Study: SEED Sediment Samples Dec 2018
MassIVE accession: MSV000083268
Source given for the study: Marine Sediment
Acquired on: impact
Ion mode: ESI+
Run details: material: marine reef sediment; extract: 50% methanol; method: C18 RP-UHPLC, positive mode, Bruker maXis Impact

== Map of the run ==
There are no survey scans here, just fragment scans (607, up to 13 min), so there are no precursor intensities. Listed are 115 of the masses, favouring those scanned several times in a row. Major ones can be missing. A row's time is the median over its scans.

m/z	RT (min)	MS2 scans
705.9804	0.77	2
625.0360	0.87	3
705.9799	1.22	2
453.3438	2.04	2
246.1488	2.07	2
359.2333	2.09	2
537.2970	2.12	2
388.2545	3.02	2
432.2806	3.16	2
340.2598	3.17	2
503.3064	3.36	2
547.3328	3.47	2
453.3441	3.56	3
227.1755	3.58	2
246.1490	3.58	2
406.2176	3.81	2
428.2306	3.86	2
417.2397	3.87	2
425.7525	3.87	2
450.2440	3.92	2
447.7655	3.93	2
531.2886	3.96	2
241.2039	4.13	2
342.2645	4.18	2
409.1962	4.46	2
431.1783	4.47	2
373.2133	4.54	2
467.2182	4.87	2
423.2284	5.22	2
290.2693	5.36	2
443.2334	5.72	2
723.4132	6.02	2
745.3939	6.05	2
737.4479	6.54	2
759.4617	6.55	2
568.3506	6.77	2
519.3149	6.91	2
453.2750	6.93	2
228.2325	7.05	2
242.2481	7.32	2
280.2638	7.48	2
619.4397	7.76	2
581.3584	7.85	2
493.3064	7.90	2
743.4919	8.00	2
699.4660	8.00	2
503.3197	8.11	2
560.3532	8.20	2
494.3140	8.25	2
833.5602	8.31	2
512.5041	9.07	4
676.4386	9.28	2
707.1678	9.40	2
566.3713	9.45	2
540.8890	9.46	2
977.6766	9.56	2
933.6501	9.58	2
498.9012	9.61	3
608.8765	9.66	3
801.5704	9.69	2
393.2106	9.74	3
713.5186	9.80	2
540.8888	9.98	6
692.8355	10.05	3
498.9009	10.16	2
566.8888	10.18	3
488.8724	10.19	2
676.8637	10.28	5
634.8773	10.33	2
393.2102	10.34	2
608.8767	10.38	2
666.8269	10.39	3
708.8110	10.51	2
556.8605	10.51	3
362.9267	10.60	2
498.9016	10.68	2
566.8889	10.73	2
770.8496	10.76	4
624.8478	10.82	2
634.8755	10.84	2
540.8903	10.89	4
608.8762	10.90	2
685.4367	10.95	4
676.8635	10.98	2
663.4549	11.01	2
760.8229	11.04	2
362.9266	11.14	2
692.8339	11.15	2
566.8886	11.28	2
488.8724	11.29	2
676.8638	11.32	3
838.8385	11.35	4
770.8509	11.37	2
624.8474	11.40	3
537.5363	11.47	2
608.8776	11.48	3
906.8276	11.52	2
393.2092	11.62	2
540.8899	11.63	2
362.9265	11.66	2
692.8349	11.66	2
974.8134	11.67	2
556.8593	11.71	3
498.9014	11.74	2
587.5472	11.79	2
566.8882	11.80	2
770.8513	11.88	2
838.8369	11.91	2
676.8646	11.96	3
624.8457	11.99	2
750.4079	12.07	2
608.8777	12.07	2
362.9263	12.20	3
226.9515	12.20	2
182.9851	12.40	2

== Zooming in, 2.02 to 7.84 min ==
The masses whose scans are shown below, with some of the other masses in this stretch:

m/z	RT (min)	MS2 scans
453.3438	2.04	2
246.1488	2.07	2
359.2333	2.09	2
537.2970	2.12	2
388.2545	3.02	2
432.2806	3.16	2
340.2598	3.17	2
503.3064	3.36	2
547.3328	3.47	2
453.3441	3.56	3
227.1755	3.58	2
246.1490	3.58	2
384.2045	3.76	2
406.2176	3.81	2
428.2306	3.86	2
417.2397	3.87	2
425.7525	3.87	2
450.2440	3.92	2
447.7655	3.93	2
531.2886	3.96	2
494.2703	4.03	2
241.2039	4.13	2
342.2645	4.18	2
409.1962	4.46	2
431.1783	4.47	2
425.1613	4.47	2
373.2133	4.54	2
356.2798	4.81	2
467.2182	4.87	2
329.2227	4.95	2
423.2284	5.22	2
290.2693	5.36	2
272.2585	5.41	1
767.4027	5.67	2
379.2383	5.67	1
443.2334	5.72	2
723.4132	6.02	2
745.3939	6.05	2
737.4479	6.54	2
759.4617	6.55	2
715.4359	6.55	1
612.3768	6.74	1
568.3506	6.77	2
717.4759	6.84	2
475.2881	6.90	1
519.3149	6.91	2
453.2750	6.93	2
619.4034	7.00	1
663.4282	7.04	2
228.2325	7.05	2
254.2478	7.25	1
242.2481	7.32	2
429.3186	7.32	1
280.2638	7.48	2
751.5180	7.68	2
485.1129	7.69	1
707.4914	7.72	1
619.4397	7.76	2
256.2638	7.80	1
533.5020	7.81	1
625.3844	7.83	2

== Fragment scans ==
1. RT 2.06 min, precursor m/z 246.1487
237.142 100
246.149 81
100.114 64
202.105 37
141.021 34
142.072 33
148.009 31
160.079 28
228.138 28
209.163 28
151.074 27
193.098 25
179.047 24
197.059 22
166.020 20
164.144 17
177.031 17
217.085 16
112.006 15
Tentative composition C15H20NO2+. This scan alone may not settle the call. Much of the strong signal is not assigned to this ion.

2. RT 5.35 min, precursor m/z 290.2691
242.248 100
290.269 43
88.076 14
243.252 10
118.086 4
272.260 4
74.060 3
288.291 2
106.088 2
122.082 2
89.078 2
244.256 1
Likely formula C16H35NO3 ([M+H]+, ion C16H36NO3+).
Ranked candidates for C16H35NO3 [M+H]+: N,N-bis(2-hydroxyethyl)dodecan-1-amine oxide, CCCCCCCCCCCC[N+]([O-])(CCO)CCO, p=46%; something else, p=54%
Peaks: 88.076 C4H10NO+; 118.086 C5H12NO2+; 242.248 C15H32NO+; 290.269 precursor

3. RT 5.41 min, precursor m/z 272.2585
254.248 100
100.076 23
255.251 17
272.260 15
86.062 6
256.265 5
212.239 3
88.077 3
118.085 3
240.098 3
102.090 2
Likely formula C16H33NO2 ([M+H]+, ion C16H34NO2+).
Ranked candidates for C16H33NO2 [M+H]+: CCCCCCCCCCCCN1CCOC(O)C1 (in silico), p=11%; something else, p=89%
Peaks: 100.076 C5H10NO+; 254.248 C16H32NO+; 272.260 precursor

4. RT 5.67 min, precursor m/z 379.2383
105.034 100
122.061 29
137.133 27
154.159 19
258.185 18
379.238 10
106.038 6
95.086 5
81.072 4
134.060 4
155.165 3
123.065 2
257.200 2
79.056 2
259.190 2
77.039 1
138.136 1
Tentatively N-[(5-benzamido-1,3,3-trimethylcyclohexyl)methyl]benzamide, CC1(C)CC(NC(=O)c2ccccc2)CC(C)(CNC(=O)c2ccccc2)C1 (C24H30N2O2, [M+H]+). Likely class: Benzene and substituted derivatives.
Ranked candidates for C24H30N2O2 [M+H]+: N-[(5-benzamido-1,3,3-trimethylcyclohexyl)methyl]benzamide, CC1(C)CC(NC(=O)c2ccccc2)CC(C)(CNC(=O)c2ccccc2)C1, p=65%; N-[4-(2-benzamidopropan-2-yl)-1-methylcyclohexyl]benzamide, CC1(NC(=O)c2ccccc2)CCC(C(C)(C)NC(=O)c2ccccc2)CC1, p=4%; something else, p=31%
Peaks: 95.086 C7H11+; 105.034 C7H5O+; 122.061 C7H8NO+; 134.060 C8H8NO+; 137.133 C10H17+; 154.159 C10H20N+; 258.185 C17H24NO+; 379.238 precursor

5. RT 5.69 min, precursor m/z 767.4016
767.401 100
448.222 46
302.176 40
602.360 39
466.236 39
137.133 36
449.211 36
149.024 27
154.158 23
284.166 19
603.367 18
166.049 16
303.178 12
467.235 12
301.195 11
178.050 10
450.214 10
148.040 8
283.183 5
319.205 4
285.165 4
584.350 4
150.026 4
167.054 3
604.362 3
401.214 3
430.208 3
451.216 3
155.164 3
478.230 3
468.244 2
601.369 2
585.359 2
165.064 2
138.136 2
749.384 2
Likely formula C44H54N4O8 ([M+H]+, ion C44H55N4O8+).
Peaks: 137.133 C10H17+; 148.040 C8H6NO2+; 149.024 C8H5O3+; 154.158 C10H20N+; 166.049 C8H8NO3+; 178.050 C9H8NO3+; 285.165 C10H25N2O7+; 301.195 C23H25+; 319.205 C23H27O+; 448.222 C26H30N3O4+; 449.211 C31H29O3+; 601.369 C42H49O3+; 767.401 precursor

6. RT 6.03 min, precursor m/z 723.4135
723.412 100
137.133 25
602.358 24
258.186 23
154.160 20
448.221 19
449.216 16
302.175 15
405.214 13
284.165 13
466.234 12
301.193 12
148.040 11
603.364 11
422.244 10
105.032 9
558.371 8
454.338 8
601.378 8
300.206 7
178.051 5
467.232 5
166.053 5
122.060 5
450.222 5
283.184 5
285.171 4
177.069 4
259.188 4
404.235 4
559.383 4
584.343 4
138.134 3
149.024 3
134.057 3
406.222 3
Likely formula C43H54N4O6 ([M+H]+, ion C43H55N4O6+).
Peaks: 105.032 C5H3N3+•; 122.060 C7H8NO+; 137.133 C10H17+; 148.040 C8H6NO2+; 154.160 C10H20N+; 166.053 C11H6N2+•; 177.069 C14H9+; 258.186 C17H24NO+; 300.206 C18H26N3O+; 302.175 C18H24NO3+; 404.235 C27H32O3+•; 405.214 C22H31NO6+•; 406.222 C22H32NO6+; 422.244 C25H32N3O3+; 448.221 C26H30N3O4+; 449.216 C25H29N4O4+; 454.338 C25H46N2O5+•; 466.234 C26H32N3O5+; 467.232 C30H31N2O3+; 558.371 C40H48NO+; 601.378 C41H49N2O2+; 602.358 C36H48N3O5+; 723.412 precursor

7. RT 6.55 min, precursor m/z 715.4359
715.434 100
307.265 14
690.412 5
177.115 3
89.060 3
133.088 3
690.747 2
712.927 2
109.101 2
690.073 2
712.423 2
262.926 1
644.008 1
Small ions: 109.101 C8H13+, 89.060 C4H9O2+. Often a marker: 89.060 (polyethylene glycol unit); isomers are possible. No confident formula. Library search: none.

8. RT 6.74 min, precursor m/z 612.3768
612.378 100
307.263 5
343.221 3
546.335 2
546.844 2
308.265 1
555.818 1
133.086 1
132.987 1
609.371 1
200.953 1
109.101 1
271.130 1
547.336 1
Small ions: 133.086 C6H13O3+, 109.101 C8H13+. Often a marker: 133.086 (polyethylene glycol unit); isomers are possible. No confident formula. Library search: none.

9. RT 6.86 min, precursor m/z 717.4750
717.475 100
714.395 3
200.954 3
Tentative composition C44H66N2O4P+. This scan alone may not settle the call.

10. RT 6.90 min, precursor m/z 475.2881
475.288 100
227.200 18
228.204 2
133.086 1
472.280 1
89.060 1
Small ions: 133.086 C6H13O3+. Tentative formulas, best first: C28H43O4S+, score 0.56. If right, neutral C28H42O4S, [M+H]+. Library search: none.

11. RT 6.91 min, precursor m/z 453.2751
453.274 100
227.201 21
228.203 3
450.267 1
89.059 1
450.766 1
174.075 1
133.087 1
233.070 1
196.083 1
Tentatively Repaglinide, CCOc1cc(CC(=O)NC(CC(C)C)c2ccccc2N2CCCCC2)ccc1C(=O)O (C27H36N2O4, [M+H]+). This scan alone may not settle the call.
Ranked candidates for C27H36N2O4 [M+H]+: Repaglinide, CCOc1cc(CC(=O)NC(CC(C)C)c2ccccc2N2CCCCC2)ccc1C(=O)O, p=56%; something else, p=44%
Peaks: 227.201 C14H27O2+; 453.274 precursor

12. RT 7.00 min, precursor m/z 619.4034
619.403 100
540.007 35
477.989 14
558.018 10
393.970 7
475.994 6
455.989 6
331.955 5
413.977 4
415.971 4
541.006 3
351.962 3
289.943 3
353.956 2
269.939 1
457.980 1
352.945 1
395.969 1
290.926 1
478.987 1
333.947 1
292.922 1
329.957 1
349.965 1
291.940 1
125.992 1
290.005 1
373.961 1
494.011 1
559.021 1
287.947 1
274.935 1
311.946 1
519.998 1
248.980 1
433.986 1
Tentative composition C30H60NaO11+.

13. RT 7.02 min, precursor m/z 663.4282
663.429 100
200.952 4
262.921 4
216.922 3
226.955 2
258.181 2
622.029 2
Tentative composition C32H64NaO12+. This scan alone may not settle the call.

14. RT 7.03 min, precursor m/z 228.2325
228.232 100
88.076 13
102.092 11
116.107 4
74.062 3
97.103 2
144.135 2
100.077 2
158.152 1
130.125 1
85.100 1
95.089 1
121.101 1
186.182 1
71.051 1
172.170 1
Likely Tetradecanamide, CCCCCCCCCCCCCC(N)=O or a close isomer (C14H29NO, [M+H]+). This scan alone may not settle the call.
Peaks: 88.076 C4H10NO+; 102.092 C5H12NO+; 116.107 C6H14NO+; 121.101 C9H13+; 172.170 C10H22NO+; 228.232 precursor

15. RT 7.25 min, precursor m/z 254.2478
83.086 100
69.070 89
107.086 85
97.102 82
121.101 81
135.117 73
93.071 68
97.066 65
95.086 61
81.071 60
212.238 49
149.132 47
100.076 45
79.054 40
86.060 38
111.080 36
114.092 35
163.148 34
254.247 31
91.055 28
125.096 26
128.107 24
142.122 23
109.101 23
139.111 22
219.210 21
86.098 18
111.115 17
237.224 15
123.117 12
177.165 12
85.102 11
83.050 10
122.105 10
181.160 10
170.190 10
The ion is C16H32NO+.
Peaks: 69.070 C5H9+; 79.054 C6H7+; 81.071 C6H9+; 83.050 C5H7O+; 83.086 C6H11+; 85.102 C6H13+; 86.060 C4H8NO+; 91.055 C7H7+; 95.086 C7H11+; 97.066 C6H9O+; 97.102 C7H13+; 100.076 C5H10NO+; 107.086 C8H11+; 109.101 C8H13+; 111.080 C7H11O+; 114.092 C6H12NO+; 121.101 C9H13+; 123.117 C9H15+; 125.096 C8H13O+; 128.107 C7H14NO+; 135.117 C10H15+; 139.111 C9H15O+; 142.122 C8H16NO+; 170.190 C11H24N+; 212.238 C14H30N+; 219.210 C16H27+; 254.247 precursor

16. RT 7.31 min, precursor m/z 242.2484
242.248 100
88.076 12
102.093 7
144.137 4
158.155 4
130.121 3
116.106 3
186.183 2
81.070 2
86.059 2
Likely formula C15H31NO ([M+H]+, ion C15H32NO+). This scan alone may not settle the call.
Ranked candidates for C15H31NO [M+H]+: Pentadecanamide, CCCCCCCCCCCCCCC(N)=O, p=35%; N-tridecylacetamide, CCCCCCCCCCCCCNC(C)=O, p=3%; something else, p=62%
Peaks: 81.070 C6H9+; 86.059 C4H8NO+; 88.076 C4H10NO+; 116.106 C6H14NO+; 144.137 C8H18NO+; 242.248 precursor

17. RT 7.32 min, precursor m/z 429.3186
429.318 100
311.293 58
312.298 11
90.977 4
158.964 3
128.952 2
No confident formula. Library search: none.

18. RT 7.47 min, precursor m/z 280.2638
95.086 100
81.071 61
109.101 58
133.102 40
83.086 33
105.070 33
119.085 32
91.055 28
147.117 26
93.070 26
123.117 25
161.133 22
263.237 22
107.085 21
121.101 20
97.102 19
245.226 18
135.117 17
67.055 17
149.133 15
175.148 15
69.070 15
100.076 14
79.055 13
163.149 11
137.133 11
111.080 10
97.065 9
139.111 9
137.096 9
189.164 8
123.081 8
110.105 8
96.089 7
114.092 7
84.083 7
Probably FA 18:2 amide, C18H33NO, as [M+H]+.
Peaks: 69.070 C5H9+; 79.055 C6H7+; 81.071 C6H9+; 83.086 C6H11+; 93.070 C7H9+; 95.086 C7H11+; 97.065 C6H9O+; 97.102 C7H13+; 100.076 C5H10NO+; 105.070 C8H9+; 107.085 C8H11+; 109.101 C8H13+; 111.080 C7H11O+; 114.092 C6H12NO+; 119.085 C9H11+; 121.101 C9H13+; 123.081 C8H11O+; 123.117 C9H15+; 133.102 C10H13+; 135.117 C10H15+; 137.096 C9H13O+; 137.133 C10H17+; 139.111 C9H15O+; 147.117 C11H15+; 149.133 C11H17+; 163.149 C12H19+; 245.226 C18H29+; 263.237 C18H31O+

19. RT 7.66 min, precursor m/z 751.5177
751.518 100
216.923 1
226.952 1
The ion is C37H76NaO13+. This ion alone may not settle the call.

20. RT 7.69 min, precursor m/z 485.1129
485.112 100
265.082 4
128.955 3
Tentative composition C23H21F3N2NaO3S+. This ion alone may not settle the call.

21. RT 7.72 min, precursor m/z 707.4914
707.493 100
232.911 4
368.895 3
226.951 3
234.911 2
Tentative composition C35H72NaO12+. This ion alone may not settle the call.

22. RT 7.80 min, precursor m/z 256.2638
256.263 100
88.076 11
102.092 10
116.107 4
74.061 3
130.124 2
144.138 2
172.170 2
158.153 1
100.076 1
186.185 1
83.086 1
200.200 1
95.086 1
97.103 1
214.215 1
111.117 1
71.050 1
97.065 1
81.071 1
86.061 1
Likely Palmitamide, CCCCCCCCCCCCCCCC(N)=O or a close isomer (C16H33NO, [M+H]+).
Peaks: 71.050 C4H7O+; 74.061 C3H8NO+; 81.071 C6H9+; 88.076 C4H10NO+; 95.086 C7H11+; 97.065 C6H9O+; 100.076 C5H10NO+; 102.092 C5H12NO+; 111.117 C8H15+; 116.107 C6H14NO+; 144.138 C8H18NO+; 158.153 C9H20NO+; 172.170 C10H22NO+; 186.185 C11H24NO+; 200.200 C12H26NO+; 214.215 C13H28NO+; 256.263 precursor

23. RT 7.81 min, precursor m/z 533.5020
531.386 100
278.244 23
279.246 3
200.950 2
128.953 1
Appears at about the same time as scan 22, and the two masses fit one molecule, C16H33NO, as [M+H]+ there and [2M+Na]+ here. The ion is then C32H66N2NaO2+.

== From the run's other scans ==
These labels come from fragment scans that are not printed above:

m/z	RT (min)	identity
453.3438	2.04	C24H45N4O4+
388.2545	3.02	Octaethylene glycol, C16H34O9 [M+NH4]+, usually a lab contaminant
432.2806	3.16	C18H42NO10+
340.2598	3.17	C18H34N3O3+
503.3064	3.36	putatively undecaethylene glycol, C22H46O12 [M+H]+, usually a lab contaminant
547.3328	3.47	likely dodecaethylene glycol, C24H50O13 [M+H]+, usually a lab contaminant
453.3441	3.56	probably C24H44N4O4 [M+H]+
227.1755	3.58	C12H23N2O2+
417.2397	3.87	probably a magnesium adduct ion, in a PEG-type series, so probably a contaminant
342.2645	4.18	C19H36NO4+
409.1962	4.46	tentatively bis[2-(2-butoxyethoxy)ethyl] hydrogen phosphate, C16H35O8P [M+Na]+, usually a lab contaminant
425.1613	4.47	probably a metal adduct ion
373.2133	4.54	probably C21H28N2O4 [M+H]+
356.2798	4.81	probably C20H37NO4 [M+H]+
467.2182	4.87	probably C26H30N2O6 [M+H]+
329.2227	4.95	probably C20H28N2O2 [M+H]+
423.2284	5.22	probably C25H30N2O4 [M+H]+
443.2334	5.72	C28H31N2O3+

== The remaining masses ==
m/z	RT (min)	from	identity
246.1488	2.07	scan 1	tentatively C15H20NO2+ (the spectrum may be mixed)
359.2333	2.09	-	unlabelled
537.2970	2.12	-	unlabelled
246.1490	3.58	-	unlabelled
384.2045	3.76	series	probably an ethoxylated polymer, in a series with steps of C2H4O
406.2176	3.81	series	probably an ethoxylated polymer, in a series with steps of C2H4O
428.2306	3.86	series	probably an ethoxylated polymer, in a series with steps of C2H4O
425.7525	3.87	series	probably an ethoxylated polymer, in a series with steps of C2H4O
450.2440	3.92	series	probably an ethoxylated polymer, in a series with steps of C2H4O
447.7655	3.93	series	probably an ethoxylated polymer, in a series with steps of C2H4O
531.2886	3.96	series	probably an ethoxylated polymer, in a series with steps of C2H4O
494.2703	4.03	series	probably an ethoxylated polymer, in a series with steps of C2H4O
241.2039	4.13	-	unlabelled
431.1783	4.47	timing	probably [M+2Na-H]+ of the molecule that gives 409.1962 (C16H35O8P), usually a lab contaminant
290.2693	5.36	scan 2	probably C16H35NO3 [M+H]+
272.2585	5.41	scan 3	probably C16H33NO2 [M+H]+
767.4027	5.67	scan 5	probably C44H54N4O8 [M+H]+
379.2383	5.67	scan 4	tentatively N-[(5-benzamido-1,3,3-trimethylcyclohexyl)methyl]benzamide, C24H30N2O2 [M+H]+, usually a lab contaminant
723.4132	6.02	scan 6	probably C43H54N4O6 [M+H]+
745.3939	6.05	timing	probably [M+Na]+ of the molecule that gives 723.4132 (C43H54N4O6)
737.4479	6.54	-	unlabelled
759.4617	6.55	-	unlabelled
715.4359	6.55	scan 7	unlabelled
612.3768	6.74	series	probably an ethoxylated polymer, in a series with steps of C2H4O
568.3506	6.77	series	probably an ethoxylated polymer, in a series with steps of C2H4O
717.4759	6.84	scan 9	tentatively C44H66N2O4P+
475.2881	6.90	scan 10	unlabelled
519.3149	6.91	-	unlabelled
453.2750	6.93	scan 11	tentatively Repaglinide, C27H36N2O4 [M+H]+
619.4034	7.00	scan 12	tentatively C30H60NaO11+
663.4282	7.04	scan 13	tentatively C32H64NaO12+
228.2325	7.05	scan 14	likely Tetradecanamide or an isomer, C14H29NO [M+H]+, usually a lab contaminant
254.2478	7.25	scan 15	C16H32NO+
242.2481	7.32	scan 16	probably C15H31NO [M+H]+
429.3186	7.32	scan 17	unlabelled
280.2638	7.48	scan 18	likely FA 18:2 amide, C18H33NO [M+H]+
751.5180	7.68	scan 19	probably C37H76NaO13+
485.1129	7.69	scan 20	tentatively C23H21F3N2NaO3S+
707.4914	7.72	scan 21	tentatively C35H72NaO12+
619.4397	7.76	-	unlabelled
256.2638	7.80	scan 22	likely Palmitamide or an isomer, C16H33NO [M+H]+, usually a lab contaminant
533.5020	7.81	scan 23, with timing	probably [2M+Na]+ of the molecule that gives 256.2638 (likely Palmitamide or an isomer), usually a lab contaminant
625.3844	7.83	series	probably an ethoxylated polymer, in a series with steps of C2H4O

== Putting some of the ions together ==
- At 4.46 min, 2 masses probably come from one molecule, tentatively bis[2-(2-butoxyethoxy)ethyl] hydrogen phosphate (C16H35O8P), usually a lab contaminant: 409.1962 [M+Na]+ and 431.1783 [M+2Na-H]+.
- At 6.02 min, 2 masses probably come from one molecule, C43H54N4O6: 723.4132 [M+H]+ and 745.3939 [M+Na]+.
- At 7.80 min, 2 masses probably come from one molecule, likely Palmitamide or an isomer (C16H33NO), usually a lab contaminant: 256.2638 [M+H]+ and 533.5020 [2M+Na]+.